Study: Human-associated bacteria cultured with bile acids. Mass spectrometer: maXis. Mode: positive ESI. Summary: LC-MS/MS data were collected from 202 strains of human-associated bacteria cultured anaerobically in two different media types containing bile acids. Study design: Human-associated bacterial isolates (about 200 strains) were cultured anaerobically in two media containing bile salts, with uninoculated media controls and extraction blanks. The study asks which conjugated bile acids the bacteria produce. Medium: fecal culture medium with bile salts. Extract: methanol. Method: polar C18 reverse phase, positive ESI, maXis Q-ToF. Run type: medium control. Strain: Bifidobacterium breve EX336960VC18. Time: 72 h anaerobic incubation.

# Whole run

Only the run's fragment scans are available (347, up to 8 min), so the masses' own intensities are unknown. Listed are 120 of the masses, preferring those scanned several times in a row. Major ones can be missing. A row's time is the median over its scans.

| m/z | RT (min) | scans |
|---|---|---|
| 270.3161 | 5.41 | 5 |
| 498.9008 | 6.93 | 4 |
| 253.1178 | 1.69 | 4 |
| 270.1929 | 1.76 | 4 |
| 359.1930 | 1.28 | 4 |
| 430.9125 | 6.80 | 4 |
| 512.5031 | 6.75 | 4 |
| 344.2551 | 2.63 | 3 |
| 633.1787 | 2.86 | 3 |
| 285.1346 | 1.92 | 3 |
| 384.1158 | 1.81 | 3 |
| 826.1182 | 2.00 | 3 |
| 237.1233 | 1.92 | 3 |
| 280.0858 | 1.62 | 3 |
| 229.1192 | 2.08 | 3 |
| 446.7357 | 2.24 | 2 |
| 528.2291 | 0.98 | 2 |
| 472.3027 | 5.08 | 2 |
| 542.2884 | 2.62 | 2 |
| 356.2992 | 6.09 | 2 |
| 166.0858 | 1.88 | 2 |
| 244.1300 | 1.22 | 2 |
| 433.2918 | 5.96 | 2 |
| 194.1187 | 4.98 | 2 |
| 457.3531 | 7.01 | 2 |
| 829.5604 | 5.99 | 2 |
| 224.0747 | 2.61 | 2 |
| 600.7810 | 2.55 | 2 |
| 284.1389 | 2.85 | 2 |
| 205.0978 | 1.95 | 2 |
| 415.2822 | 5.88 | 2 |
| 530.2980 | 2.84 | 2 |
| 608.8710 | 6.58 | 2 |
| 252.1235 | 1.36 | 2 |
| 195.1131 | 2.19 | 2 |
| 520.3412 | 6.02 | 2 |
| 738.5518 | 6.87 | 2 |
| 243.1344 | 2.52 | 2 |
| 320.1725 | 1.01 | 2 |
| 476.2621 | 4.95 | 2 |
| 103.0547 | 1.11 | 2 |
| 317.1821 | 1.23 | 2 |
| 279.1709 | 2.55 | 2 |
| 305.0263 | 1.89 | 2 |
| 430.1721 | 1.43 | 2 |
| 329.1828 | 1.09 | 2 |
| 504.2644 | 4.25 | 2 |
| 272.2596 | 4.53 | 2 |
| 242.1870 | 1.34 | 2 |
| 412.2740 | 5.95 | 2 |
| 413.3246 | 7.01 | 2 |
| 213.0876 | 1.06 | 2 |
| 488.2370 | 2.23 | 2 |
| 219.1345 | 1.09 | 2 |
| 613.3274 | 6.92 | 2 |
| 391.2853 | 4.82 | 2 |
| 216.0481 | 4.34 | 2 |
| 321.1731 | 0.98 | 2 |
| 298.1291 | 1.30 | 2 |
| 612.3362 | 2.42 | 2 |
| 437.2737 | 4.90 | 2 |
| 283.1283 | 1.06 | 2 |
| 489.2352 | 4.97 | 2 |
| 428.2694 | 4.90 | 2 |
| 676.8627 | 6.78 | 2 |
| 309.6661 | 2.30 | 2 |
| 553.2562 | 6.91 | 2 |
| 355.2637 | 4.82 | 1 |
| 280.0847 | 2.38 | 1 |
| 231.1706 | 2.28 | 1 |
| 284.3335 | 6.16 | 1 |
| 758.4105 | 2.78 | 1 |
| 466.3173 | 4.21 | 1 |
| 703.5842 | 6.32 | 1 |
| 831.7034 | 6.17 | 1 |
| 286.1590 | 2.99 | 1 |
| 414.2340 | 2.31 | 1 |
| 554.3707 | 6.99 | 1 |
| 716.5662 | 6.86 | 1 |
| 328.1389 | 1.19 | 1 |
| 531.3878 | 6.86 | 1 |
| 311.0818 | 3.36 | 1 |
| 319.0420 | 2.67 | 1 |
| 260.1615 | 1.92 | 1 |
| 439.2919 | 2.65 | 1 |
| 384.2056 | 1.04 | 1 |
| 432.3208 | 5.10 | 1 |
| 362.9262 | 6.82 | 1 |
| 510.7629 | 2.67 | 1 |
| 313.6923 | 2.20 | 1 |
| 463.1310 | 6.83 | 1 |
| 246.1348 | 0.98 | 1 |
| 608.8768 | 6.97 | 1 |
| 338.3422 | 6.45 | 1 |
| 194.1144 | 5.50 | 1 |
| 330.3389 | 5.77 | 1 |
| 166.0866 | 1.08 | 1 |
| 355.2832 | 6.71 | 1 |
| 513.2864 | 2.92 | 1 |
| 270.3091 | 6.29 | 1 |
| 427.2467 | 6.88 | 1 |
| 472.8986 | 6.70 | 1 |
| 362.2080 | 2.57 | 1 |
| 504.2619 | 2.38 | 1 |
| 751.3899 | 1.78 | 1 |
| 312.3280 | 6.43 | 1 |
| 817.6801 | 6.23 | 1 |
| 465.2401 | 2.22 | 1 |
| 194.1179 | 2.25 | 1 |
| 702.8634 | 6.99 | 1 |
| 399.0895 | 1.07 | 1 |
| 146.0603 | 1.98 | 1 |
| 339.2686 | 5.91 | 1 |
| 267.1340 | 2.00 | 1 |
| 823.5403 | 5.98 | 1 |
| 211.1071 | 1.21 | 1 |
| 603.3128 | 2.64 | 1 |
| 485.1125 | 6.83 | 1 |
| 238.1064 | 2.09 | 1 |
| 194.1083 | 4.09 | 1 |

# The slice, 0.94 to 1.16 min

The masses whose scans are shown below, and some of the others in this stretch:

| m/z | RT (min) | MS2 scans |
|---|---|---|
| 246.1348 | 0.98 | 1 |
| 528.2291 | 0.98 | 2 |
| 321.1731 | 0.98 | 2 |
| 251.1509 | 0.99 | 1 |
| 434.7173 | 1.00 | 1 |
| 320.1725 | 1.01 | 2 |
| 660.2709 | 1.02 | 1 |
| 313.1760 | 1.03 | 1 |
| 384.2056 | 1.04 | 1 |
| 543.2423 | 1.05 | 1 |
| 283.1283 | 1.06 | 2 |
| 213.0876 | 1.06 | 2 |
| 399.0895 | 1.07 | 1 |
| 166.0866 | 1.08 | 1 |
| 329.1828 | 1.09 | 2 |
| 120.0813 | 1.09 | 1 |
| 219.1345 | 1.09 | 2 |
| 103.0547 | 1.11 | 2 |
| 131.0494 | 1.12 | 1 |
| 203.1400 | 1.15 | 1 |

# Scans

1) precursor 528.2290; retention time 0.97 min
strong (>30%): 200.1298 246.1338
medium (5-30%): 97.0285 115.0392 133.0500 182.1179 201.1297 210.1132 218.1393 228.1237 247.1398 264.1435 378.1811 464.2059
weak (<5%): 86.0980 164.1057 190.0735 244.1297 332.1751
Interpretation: Composition C21H38NO14+; not identified further. Estimated probability 0.97.
Assigned peaks:
264.1435 = C11H22NO6+
246.1338 = C11H20NO5+
228.1237 = C11H18NO4+
218.1393 = C10H20NO4+
210.1132 = C11H16NO3+
182.1179 = C10H16NO2+
133.0500 = C5H9O4+
115.0392 = C5H7O3+
97.0285 = C5H5O2+

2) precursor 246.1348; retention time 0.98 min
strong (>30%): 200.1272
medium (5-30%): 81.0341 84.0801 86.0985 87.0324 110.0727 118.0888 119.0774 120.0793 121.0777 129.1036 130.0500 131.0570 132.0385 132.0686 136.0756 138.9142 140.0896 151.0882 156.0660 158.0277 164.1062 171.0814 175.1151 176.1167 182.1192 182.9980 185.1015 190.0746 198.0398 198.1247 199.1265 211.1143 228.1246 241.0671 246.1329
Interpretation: Composition C11H20NO5+; not identified further. A better scan would help confirm this. Estimated probability 0.93.
Assigned peaks:
246.1329 = C11H20NO5+ (precursor)
200.1272 = C10H18NO3+ (CH2O2 lost)
164.1062 = C10H14NO+
156.0660 = C7H10NO3+ (C4H10O2 lost)
136.0756 = C8H10NO+
130.0500 = C5H8NO3+ (C6H12O2 lost)
84.0801 = C5H10N+ (C6H10O5 lost)
81.0341 = C5H5O+ (C6H15NO4 lost)

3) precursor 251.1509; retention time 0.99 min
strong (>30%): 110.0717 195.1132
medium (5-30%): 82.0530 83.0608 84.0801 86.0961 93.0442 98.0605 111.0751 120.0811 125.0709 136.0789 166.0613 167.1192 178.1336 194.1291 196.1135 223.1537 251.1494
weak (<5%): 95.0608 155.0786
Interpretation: C12H19N4O2+; most likely C12H18N4O2 as [M+H]+. No structure assigned. Estimated probability 0.83. Class: Carboxylic acids and derivatives.
Assigned peaks:
251.1494 = C12H19N4O2+ (precursor)
195.1132 = C10H15N2O2+ (C2H4N2 lost)
194.1291 = C10H16N3O+ (C2H3NO lost)
178.1336 = C10H16N3+ (C2H3NO2 lost)
166.0613 = C7H8N3O2+ (C5H11N lost)
125.0709 = C6H9N2O+ (C6H10N2O lost)
120.0811 = C8H10N+ (C4H9N3O2 lost)
110.0717 = C5H8N3+ (C7H11NO2 lost)
98.0605 = C5H8NO+ (C7H11N3O lost)
95.0608 = C5H7N2+ (C7H12N2O2 lost)
93.0442 = C5H5N2+ (C7H14N2O2 lost)
86.0961 = C5H12N+ (C7H7N3O2 lost)
84.0801 = C5H10N+ (C7H9N3O2 lost)
83.0608 = C4H7N2+ (C8H12N2O2 lost)
Structure candidates for C12H18N4O2 [M+H]+, most likely first:
Cyclo(histidyl-leucyl), CC(C)CC1NC(=O)C(Cc2cnc[nH]2)NC1=O (37%)
something else (63%)

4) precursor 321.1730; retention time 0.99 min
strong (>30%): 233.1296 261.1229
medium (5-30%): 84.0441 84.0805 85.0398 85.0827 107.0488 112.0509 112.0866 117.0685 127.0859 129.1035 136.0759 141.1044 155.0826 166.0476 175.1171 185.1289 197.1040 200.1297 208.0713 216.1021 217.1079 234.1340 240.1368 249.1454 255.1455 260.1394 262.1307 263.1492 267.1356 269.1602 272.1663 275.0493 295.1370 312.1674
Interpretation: Small ions: 136.0759 C8H10NO+, 112.0866 C5H10N3+, 85.0398 C3H5N2O+, 84.0805 C5H10N+, 84.0441 C4H6NO+. Often a marker: 84.0805 (lysine or pipecolate immonium); isomers are possible. No formula scored well. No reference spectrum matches.

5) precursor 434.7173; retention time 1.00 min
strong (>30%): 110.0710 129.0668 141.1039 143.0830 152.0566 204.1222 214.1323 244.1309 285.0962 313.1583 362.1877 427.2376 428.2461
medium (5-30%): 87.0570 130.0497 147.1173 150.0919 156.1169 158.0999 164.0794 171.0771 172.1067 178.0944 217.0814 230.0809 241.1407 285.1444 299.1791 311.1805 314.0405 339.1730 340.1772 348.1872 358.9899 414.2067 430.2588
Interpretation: Small ions: 150.0919 C9H12NO+, 147.1173 C11H15+, 130.0497 C5H8NO3+, 110.0710 C5H8N3+. Often a marker: 110.0710 (histidine immonium); isomers are possible. No formula scored well. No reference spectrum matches.

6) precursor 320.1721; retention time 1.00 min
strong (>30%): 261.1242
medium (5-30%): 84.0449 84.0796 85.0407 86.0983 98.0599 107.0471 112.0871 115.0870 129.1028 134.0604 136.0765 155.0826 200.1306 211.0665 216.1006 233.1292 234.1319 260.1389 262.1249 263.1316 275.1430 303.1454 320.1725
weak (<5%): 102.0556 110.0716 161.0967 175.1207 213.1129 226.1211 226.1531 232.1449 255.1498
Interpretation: Ion formula probably C15H22N5O3+. Estimated probability 0.55.
Assigned peaks:
320.1725 = C15H22N5O3+ (precursor)
303.1454 = C15H19N4O3+ (NH3 lost)
261.1242 = C14H17N2O3+ (CH5N3 lost)
260.1389 = C14H18N3O2+ (CH4N2O lost)
233.1292 = C13H17N2O2+ (C2H5N3O lost)
232.1449 = C13H18N3O+ (C2H4N2O2 lost)
213.1129 = C12H13N4+ (C3H9NO3 lost)
161.0967 = C11H13O+ (C4H9N5O2 lost)
136.0765 = C8H10NO+ (C7H12N4O2 lost)
134.0604 = C8H8NO+ (C7H14N4O2 lost)
129.1028 = C6H13N2O+ (C9H9N3O2 lost)
115.0870 = C5H11N2O+
112.0871 = C5H10N3+
110.0716 = C5H8N3+
107.0471 = C5H5N3+•
102.0556 = C4H8NO2+
98.0599 = C5H8NO+
84.0449 = C4H6NO+
Structure candidates, most likely first:
N=C(N)NCCCC1NC(=O)C(Cc2ccc(O)cc2)NC1=O as [M+H]+ (39%)
Kyotorphin, N=C(N)NCCCC(NC(=O)C(N)Cc1ccc(O)cc1)C(=O)O as [M+H-H2O]+ (3%)
something else (58%)

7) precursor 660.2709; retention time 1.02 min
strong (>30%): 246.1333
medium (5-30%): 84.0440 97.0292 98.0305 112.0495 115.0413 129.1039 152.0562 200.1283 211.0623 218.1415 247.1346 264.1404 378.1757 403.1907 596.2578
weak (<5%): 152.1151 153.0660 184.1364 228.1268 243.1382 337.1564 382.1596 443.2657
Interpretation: Small ions: 97.0292 C5H5O2+, 84.0440 C4H6NO+. No formula scored well. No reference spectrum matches.

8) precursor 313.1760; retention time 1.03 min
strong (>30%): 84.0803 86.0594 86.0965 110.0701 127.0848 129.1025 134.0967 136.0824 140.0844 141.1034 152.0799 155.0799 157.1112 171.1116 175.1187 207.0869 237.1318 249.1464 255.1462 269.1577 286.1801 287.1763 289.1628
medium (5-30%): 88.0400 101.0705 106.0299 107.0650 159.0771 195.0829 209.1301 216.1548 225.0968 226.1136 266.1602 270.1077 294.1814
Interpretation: Small ions: 134.0967 C9H12N+, 129.1025 C6H13N2O+, 101.0705 C4H9N2O+, 88.0400 C3H6NO2+, 86.0965 C5H12N+, 86.0594 C4H8NO+, 84.0803 C5H10N+. Often a marker: 86.0965 (leucine or isoleucine immonium), 84.0803 (lysine or pipecolate immonium); isomers are possible. No formula scored well. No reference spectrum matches.

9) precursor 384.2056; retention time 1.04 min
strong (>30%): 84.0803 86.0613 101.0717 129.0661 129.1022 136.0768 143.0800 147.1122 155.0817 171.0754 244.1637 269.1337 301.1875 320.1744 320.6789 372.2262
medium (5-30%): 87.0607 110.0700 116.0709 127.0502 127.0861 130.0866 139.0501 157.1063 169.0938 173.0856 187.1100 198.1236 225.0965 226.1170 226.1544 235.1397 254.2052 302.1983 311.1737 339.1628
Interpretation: Small ions: 147.1122 C6H15N2O2+, 139.0501 C6H7N2O2+, 130.0866 C6H12NO2+, 127.0502 C5H7N2O2+, 116.0709 C5H10NO2+, 101.0717 C4H9N2O+, 84.0803 C5H10N+. Often a marker: 84.0803 (lysine or pipecolate immonium); isomers are possible. No formula scored well. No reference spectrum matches.

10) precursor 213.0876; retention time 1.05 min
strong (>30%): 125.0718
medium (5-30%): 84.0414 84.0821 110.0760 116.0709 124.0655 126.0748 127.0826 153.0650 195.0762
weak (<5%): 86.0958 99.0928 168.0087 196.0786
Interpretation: Ion formula probably C9H13N2O4+. Estimated probability 0.53.
Assigned peaks:
195.0762 = C9H11N2O3+ (H2O lost)
153.0650 = C7H9N2O2+ (C2H4O2 lost)
125.0718 = C6H9N2O+ (C3H4O3 lost)
116.0709 = C5H10NO2+ (C4H3NO2 lost)

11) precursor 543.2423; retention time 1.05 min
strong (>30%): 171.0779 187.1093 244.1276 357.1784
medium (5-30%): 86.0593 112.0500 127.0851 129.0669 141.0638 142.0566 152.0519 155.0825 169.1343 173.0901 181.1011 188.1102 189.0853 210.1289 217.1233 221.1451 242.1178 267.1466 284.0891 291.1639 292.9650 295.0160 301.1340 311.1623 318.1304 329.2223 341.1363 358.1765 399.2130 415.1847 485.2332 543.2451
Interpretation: C22H35N6O10+; most likely C22H34N6O10 as [M+H]+. No structure assigned. A better scan would help confirm this. Estimated probability 0.82.
Assigned peaks:
543.2451 = C22H35N6O10+ (precursor)
485.2332 = C20H33N6O8+ (C2H2O2 lost)
358.1765 = C19H24N3O4+ (C3H11N3O6 lost)
329.2223 = C20H29N2O2+
318.1304 = C12H20N3O7+
295.0160 = C6H7N4O10+
244.1276 = C8H16N6O3+•
242.1178 = C15H16NO2+
217.1233 = C14H17O2+
210.1289 = C15H16N+
187.1093 = C11H13N3+•
181.1011 = C14H13+
169.1343 = C9H17N2O+
155.0825 = C7H11N2O2+
112.0500 = C4H6N3O+
86.0593 = C4H8NO+

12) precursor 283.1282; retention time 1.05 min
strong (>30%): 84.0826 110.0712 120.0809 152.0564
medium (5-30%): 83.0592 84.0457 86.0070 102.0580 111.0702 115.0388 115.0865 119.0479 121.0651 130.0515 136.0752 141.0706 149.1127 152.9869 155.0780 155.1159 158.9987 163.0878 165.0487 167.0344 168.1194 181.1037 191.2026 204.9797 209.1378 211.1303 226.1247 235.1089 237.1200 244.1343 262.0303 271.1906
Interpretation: Ion formula probably C13H19N2O5+. A better scan would help confirm this.

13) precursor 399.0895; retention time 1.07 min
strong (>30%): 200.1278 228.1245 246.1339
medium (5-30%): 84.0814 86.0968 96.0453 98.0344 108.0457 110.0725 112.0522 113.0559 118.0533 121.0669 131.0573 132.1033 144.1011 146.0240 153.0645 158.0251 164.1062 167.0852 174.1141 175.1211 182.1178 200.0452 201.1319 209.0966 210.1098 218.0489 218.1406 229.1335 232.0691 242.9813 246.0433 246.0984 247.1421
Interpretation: Small ions: 98.0344 C3H4N3O+, 96.0453 C5H6NO+, 86.0968 C5H12N+, 84.0814 C5H10N+. Often a marker: 86.0968 (leucine or isoleucine immonium), 84.0814 (lysine or pipecolate immonium); isomers are possible. No formula scored well. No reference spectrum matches.

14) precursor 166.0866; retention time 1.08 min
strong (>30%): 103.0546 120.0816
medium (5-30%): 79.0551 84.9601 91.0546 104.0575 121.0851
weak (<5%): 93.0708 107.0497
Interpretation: [M+H]+, C9H11NO2, NC(Cc1ccccc1)C(=O)O, Phenylalanine [level 2]. Class: Carboxylic acids and derivatives.
Assigned peaks:
120.0816 = C8H10N+ phenylalanine immonium
107.0497 = C7H7O+ (C2H5NO lost)
103.0546 = C8H7+ (CH5NO2 lost)
93.0708 = C7H9+ (*Cc1ccccc1)
91.0546 = C7H7+ benzyl/tropylium
79.0551 = C6H7+ (*c1ccccc1)

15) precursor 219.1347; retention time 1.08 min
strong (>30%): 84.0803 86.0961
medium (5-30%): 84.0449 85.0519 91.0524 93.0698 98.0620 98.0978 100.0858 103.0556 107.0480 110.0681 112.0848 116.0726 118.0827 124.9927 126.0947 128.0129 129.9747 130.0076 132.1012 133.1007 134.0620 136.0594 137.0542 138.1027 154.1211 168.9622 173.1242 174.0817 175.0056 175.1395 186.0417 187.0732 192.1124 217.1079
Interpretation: Ion formula probably C9H19N2O4+.

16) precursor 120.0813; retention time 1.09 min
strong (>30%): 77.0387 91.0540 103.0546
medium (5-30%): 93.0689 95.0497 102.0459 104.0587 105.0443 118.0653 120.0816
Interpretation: Composition C8H10N+; not identified further. May be an in-source fragment. Estimated probability 1.00.
Assigned peaks:
120.0816 = C8H10N+ (precursor)
103.0546 = C8H7+ (NH3 lost)
93.0689 = C7H9+ (HCN lost)
91.0540 = C7H7+ (CH3N lost)
77.0387 = C6H5+ (C2H5N lost)

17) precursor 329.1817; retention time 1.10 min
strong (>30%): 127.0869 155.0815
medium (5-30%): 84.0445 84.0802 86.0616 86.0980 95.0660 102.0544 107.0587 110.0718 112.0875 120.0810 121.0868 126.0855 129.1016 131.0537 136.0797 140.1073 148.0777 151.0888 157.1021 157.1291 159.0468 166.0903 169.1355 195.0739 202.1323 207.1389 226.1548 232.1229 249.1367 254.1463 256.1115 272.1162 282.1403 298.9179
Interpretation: Ion formula probably C14H25N4O5+. Estimated probability 0.57.
Assigned peaks:
226.1548 = C11H20N3O2+ (C3H5NO3 lost)
157.1021 = C12H13+
155.0815 = C7H11N2O2+ (C7H14N2O3 lost)
140.1073 = C8H14NO+ (C6H11N3O4 lost)
129.1016 = C6H13N2O+
127.0869 = C6H11N2O+
121.0868 = C5H13O3+
120.0810 = C8H10N+
112.0875 = C5H10N3+
110.0718 = C5H8N3+
102.0544 = C4H8NO2+
84.0802 = C5H10N+
84.0445 = C4H6NO+

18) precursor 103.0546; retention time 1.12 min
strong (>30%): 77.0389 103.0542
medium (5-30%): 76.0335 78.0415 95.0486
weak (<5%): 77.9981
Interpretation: Composition C8H7+; not identified further. May be an in-source fragment. Estimated probability 0.99.
Assigned peaks:
103.0542 = C8H7+ (precursor)
77.0389 = C6H5+ (C2H2 lost)

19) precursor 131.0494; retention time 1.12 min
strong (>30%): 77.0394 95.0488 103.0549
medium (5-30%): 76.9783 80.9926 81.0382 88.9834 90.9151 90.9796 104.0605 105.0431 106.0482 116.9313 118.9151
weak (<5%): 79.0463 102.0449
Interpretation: Composition C9H7O+; not identified further. A better scan would help confirm this. Estimated probability 0.98.
Assigned peaks:
103.0549 = C8H7+ (CO lost)
77.0394 = C6H5+ (C3H2O lost)

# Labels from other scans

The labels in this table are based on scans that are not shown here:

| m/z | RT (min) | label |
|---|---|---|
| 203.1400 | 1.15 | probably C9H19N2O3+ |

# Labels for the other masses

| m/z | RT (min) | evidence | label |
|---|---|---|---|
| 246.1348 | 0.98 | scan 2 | probably C11H20NO5+ |
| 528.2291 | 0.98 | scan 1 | C21H38NO14+ |
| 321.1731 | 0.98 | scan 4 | no label |
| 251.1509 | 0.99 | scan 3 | probably C12H18N4O2 [M+H]+ |
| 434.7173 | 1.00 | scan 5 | no label |
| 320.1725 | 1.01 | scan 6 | tentatively C15H22N5O3+ |
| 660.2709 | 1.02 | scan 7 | no label |
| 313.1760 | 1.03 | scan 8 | no label |
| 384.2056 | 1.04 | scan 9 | no label |
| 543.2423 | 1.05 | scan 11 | probably C22H34N6O10 [M+H]+ |
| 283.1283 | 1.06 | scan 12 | tentatively C13H19N2O5+ |
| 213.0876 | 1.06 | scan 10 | tentatively C9H13N2O4+ |
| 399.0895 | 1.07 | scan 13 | no label |
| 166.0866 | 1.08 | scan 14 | putatively Phenylalanine, C9H11NO2 [M+H]+ |
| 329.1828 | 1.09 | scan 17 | tentatively C14H25N4O5+ |
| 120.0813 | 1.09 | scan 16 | C8H10N+ |
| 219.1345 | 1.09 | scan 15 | tentatively C9H19N2O4+ |
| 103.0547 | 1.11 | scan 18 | C8H7+ |
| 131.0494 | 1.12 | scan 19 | probably C9H7O+ |